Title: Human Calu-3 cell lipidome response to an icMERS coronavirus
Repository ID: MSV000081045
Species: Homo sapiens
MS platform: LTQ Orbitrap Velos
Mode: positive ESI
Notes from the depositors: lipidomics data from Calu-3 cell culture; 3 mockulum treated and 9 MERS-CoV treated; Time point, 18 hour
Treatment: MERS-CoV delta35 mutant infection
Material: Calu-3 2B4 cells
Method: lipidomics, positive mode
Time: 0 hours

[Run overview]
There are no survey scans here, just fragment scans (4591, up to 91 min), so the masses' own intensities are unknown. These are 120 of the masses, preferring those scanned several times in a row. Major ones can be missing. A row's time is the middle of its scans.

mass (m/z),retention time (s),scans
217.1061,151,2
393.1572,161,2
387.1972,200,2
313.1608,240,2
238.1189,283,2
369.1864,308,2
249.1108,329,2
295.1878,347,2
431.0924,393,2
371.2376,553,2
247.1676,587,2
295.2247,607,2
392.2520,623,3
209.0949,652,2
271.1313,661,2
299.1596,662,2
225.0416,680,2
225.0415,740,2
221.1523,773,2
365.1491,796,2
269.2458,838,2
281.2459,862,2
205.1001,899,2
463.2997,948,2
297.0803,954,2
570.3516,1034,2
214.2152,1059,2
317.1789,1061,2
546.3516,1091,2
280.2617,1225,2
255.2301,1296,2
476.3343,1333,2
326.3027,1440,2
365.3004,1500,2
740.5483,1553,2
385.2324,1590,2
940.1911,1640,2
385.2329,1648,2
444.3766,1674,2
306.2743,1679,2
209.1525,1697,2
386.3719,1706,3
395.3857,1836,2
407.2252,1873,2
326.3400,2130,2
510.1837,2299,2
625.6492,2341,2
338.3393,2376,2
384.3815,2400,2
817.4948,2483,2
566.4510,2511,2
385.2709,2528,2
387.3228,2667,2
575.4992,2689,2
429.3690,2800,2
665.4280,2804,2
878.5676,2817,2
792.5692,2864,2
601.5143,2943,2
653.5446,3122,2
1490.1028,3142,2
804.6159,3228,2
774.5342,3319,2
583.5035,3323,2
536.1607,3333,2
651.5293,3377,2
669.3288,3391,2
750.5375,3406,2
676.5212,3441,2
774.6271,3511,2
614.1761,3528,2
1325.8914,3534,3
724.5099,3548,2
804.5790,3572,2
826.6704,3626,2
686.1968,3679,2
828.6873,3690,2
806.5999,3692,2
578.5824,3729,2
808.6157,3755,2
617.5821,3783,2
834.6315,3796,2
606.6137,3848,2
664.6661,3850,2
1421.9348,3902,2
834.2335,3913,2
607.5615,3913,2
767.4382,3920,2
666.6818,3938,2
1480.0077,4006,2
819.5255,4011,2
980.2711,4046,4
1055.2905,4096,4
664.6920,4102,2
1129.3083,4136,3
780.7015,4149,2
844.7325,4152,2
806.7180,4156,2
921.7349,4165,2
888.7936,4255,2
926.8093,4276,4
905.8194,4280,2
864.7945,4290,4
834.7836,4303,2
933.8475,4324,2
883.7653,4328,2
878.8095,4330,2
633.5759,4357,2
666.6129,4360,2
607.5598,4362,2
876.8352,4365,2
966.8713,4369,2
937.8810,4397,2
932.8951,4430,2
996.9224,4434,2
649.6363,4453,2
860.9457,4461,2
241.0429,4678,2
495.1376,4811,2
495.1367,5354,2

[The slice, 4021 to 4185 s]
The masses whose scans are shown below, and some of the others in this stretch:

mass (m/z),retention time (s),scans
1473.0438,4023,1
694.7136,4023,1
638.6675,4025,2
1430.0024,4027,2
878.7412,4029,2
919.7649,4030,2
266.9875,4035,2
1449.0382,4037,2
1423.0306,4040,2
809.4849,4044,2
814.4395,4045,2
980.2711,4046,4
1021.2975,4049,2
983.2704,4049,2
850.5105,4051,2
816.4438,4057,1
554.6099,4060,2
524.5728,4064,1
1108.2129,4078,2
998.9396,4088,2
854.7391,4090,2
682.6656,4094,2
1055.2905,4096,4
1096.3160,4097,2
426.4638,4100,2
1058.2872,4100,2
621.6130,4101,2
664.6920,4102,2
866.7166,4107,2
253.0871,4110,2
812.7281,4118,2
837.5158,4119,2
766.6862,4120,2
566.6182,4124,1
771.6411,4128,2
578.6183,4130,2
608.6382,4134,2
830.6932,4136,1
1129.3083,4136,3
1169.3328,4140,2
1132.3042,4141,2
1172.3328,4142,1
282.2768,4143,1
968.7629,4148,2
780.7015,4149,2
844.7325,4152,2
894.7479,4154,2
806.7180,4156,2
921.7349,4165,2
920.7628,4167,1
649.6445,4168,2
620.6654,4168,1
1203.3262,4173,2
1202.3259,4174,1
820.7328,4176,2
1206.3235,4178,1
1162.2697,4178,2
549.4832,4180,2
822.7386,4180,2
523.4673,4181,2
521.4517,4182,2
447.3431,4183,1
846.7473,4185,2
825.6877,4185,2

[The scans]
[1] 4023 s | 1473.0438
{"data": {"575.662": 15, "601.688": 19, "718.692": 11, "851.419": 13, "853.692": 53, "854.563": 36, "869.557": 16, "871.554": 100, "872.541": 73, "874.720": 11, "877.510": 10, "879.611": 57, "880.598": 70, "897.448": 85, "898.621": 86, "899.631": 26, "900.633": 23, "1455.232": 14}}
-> Best ion formula, uncertain: C81H152NO17P2+. A better scan would help confirm this. Much of the strong signal is not assigned to this ion.

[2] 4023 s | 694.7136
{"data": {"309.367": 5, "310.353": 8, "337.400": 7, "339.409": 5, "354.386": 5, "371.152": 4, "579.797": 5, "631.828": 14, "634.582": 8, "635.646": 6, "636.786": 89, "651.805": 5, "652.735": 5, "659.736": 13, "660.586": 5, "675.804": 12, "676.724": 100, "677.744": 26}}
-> Reads as inorganic or metal-containing ion. (p = 0.65)

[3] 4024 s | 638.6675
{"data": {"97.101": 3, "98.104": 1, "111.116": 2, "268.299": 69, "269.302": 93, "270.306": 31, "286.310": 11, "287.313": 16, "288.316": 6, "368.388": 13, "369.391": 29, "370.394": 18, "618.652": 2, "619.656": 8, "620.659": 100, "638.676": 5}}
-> Best ion formula, uncertain: C42H86NO2+. What was isolated is the M+2 isotope of that ion.

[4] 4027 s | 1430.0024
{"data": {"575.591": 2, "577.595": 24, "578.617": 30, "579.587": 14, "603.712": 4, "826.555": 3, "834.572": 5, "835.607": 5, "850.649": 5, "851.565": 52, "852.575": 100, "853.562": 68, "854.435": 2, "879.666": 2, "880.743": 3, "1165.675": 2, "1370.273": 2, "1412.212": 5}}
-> Best ion formula, uncertain: C79H147O17P2+. This ion alone may not settle the call. Much of the strong signal is not assigned to this ion.

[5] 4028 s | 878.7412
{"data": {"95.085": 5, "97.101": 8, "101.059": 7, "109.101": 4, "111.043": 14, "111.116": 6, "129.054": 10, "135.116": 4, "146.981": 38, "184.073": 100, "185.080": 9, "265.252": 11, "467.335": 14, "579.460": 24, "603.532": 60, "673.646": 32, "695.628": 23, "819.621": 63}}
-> By mass alone: 129.054 C6H9O3+, 111.116 C8H15+, 111.043 C6H7O2+, 101.059 C5H9O2+, 97.101 C7H13+, 95.085 C7H11+.

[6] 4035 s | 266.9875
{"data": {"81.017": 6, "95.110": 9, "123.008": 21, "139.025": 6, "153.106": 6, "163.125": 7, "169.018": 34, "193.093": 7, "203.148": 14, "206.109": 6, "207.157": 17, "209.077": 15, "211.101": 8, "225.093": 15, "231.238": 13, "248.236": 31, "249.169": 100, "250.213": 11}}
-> Reads as inorganic or metal-containing ion. A better scan would help confirm this. (p = 0.78)

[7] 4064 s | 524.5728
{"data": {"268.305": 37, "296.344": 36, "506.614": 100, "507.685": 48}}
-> Best ion formula, uncertain: C35H74NO+.

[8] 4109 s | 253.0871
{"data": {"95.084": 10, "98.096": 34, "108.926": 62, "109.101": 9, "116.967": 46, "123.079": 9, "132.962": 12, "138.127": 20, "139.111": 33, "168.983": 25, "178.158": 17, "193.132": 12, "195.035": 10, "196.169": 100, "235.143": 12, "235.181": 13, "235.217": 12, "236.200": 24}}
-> By mass alone: 139.111 C9H15O+.

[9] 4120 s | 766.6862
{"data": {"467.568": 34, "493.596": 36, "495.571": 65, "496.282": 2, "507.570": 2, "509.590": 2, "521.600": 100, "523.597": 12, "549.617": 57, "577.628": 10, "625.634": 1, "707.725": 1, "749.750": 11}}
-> The ion is C47H92NO6+. A better scan would help confirm this.

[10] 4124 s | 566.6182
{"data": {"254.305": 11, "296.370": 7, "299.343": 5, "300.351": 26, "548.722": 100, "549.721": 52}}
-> The ion is C38H80NO+. A better scan would help confirm this.

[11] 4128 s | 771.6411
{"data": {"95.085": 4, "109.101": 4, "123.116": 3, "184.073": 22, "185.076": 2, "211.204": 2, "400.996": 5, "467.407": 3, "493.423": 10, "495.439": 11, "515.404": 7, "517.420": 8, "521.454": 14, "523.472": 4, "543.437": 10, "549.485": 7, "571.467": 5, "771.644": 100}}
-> By mass alone: 123.116 C9H15+, 109.101 C8H13+, 95.085 C7H11+.

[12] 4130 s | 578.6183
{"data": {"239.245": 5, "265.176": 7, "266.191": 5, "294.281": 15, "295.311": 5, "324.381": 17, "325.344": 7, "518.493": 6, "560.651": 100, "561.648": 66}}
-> The ion is C39H80NO+. A better scan would help confirm this.

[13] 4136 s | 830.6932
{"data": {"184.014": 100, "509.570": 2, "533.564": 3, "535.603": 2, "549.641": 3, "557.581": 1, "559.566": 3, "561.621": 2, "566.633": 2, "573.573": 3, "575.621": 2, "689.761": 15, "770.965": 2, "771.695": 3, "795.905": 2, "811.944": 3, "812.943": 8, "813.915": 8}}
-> Best ion formula, uncertain: C48H97NO7P+. A better scan would help confirm this.

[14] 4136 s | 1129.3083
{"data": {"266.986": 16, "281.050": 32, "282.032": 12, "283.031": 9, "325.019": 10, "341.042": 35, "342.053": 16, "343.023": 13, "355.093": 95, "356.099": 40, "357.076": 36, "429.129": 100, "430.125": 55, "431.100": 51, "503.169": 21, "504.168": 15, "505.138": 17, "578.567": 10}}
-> Reads as siloxane background ion. A better scan would help confirm this. (p = 0.93)

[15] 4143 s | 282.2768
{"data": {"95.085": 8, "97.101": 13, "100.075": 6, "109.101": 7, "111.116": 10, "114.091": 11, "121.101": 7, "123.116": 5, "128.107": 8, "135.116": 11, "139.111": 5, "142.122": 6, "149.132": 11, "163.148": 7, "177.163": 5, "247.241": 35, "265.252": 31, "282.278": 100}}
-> A weak lead: FA 18:1 amide, C18H35NO, [M+H]+. (p = 0.61).
Fragment ions:
  m/z 282.278 C18H36NO+ precursor
  m/z 265.252 C18H33O+ (NH3 lost)
  m/z 247.241 C18H31+ (H2O + NH3 lost)
  m/z 149.132 C11H17+
  m/z 142.122 C8H16NO+
  m/z 139.111 C9H15O+
  m/z 135.116 C10H15+
  m/z 128.107 C7H14NO+
  m/z 123.116 C9H15+
  m/z 121.101 C9H13+
  m/z 114.091 C6H12NO+
  m/z 111.116 C8H15+
  m/z 109.101 C8H13+
  m/z 100.075 C5H10NO+
  m/z 97.101 C7H13+
  m/z 95.085 C7H11+

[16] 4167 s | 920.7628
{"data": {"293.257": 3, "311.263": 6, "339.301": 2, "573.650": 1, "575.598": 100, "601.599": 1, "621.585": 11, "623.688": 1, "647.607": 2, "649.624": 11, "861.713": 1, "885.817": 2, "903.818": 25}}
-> Best ion formula, uncertain: C59H102NO6+. (p = 0.83).
Fragment ions:
  m/z 649.624 C46H81O+
  m/z 621.585 C43H75NO+•

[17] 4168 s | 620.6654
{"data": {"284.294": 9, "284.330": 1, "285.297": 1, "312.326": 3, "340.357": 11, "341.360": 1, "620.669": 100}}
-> Best ion formula, uncertain: C42H86NO+. (p = 0.67).
Fragment ions:
  m/z 620.669 C42H86NO+ precursor
  m/z 340.357 C22H46NO+
  m/z 312.326 C20H42NO+
  m/z 284.330 C19H42N+
  m/z 284.294 C18H38NO+

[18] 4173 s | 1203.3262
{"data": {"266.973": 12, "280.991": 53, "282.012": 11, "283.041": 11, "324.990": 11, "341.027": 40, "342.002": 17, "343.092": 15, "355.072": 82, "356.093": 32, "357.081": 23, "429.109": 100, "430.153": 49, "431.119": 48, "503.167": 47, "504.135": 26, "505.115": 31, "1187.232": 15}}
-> Reads as siloxane background ion. A better scan would help confirm this. (p = 0.93)

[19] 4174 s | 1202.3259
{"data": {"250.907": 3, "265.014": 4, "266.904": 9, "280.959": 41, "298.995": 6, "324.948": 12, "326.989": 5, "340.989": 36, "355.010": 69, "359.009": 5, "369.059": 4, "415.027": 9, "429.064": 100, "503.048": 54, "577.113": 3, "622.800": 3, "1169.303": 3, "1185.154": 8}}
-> Reads as siloxane background ion. A better scan would help confirm this. (p = 0.93)

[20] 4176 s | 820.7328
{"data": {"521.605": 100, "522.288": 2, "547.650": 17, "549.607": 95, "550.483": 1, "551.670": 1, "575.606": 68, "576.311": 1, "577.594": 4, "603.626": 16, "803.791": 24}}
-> Best ion formula, uncertain: C51H98NO6+.

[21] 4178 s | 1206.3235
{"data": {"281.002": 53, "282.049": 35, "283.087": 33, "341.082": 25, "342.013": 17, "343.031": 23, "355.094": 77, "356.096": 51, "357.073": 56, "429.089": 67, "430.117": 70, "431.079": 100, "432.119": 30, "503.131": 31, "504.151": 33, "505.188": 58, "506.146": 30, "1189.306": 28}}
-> Reads as siloxane background ion. A better scan would help confirm this. (p = 0.93)

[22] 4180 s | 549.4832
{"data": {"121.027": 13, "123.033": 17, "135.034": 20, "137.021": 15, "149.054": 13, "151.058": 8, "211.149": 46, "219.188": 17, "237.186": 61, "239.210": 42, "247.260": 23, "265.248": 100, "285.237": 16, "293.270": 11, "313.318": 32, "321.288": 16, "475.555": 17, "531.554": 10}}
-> The ion is C35H65O4+. A better scan would help confirm this.

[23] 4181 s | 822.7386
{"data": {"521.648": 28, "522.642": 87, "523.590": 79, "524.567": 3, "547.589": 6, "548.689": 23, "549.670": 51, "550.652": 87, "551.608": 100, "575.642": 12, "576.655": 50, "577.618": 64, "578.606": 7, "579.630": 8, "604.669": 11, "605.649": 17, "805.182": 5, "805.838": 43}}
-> Best ion formula, uncertain: C51H98NO6+. What was isolated is the M+2 isotope of that ion.

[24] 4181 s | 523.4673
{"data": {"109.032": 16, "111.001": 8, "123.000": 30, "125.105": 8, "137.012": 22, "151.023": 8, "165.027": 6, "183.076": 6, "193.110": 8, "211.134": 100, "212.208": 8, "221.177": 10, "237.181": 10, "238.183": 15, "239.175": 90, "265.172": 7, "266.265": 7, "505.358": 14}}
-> The ion is C33H63O4+. A better scan would help confirm this.

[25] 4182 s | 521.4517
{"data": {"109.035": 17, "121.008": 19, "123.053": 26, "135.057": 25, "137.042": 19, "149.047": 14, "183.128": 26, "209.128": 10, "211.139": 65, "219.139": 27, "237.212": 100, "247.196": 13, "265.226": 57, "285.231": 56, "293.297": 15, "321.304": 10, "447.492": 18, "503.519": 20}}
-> The ion is C33H61O4+. A better scan would help confirm this.

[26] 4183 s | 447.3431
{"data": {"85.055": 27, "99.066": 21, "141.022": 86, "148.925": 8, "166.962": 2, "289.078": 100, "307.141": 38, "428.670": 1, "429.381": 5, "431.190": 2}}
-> Best ion formula, uncertain: C28H47O4+. A better scan would help confirm this. Much of the strong signal is not assigned to this ion.

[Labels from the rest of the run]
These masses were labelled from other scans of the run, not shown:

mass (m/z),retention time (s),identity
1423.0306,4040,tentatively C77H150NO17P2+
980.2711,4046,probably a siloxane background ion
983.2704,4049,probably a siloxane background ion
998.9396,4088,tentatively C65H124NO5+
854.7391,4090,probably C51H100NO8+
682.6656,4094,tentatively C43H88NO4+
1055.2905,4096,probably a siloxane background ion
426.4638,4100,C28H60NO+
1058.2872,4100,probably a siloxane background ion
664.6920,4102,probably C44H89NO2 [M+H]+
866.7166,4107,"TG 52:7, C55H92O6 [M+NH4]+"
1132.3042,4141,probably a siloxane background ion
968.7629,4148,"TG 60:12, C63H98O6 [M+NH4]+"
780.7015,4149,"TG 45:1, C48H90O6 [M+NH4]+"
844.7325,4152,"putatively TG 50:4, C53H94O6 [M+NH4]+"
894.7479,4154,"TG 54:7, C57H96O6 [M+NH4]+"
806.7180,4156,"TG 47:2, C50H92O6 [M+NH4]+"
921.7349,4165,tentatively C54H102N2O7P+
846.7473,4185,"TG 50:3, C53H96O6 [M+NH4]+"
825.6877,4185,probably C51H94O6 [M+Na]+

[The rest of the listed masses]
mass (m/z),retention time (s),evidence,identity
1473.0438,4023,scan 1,tentatively C81H152NO17P2+ (the spectrum may be mixed)
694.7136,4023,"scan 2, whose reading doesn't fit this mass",unknown
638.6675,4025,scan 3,perhaps an isotope peak of C42H86NO2+
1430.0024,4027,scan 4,tentatively C79H147O17P2+ (the spectrum may be mixed)
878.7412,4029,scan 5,unknown
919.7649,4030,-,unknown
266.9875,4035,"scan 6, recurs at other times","probably an inorganic or metal-containing ion (perhaps background, or a peak's tail)"
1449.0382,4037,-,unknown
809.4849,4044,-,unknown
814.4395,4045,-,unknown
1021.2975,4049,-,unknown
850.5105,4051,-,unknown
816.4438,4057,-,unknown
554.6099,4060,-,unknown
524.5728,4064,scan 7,tentatively C35H74NO+
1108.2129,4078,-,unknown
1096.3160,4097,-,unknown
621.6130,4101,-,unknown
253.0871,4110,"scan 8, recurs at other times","unknown (perhaps background, or a peak's tail)"
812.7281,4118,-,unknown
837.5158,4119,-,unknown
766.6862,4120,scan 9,probably C47H92NO6+
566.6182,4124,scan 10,probably C38H80NO+
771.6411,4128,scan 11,unknown
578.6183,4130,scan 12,probably C39H80NO+
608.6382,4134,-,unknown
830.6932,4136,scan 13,tentatively C48H97NO7P+
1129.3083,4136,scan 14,probably a siloxane background ion
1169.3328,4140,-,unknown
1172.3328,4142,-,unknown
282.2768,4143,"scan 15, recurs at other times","tentatively FA 18:1 amide, C18H35NO [M+H]+, usually a lab contaminant (perhaps background, or a peak's tail)"
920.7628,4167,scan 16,tentatively C59H102NO6+
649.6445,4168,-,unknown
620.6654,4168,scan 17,tentatively C42H86NO+
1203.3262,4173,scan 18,probably a siloxane background ion
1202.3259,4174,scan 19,probably a siloxane background ion
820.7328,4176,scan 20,tentatively C51H98NO6+
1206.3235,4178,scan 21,probably a siloxane background ion
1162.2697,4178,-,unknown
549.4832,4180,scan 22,probably C35H65O4+
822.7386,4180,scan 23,perhaps an isotope peak of C51H98NO6+
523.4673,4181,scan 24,probably C33H63O4+
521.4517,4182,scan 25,probably C33H61O4+
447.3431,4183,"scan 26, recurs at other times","tentatively C28H47O4+ (the spectrum may be mixed) (perhaps background, or a peak's tail)"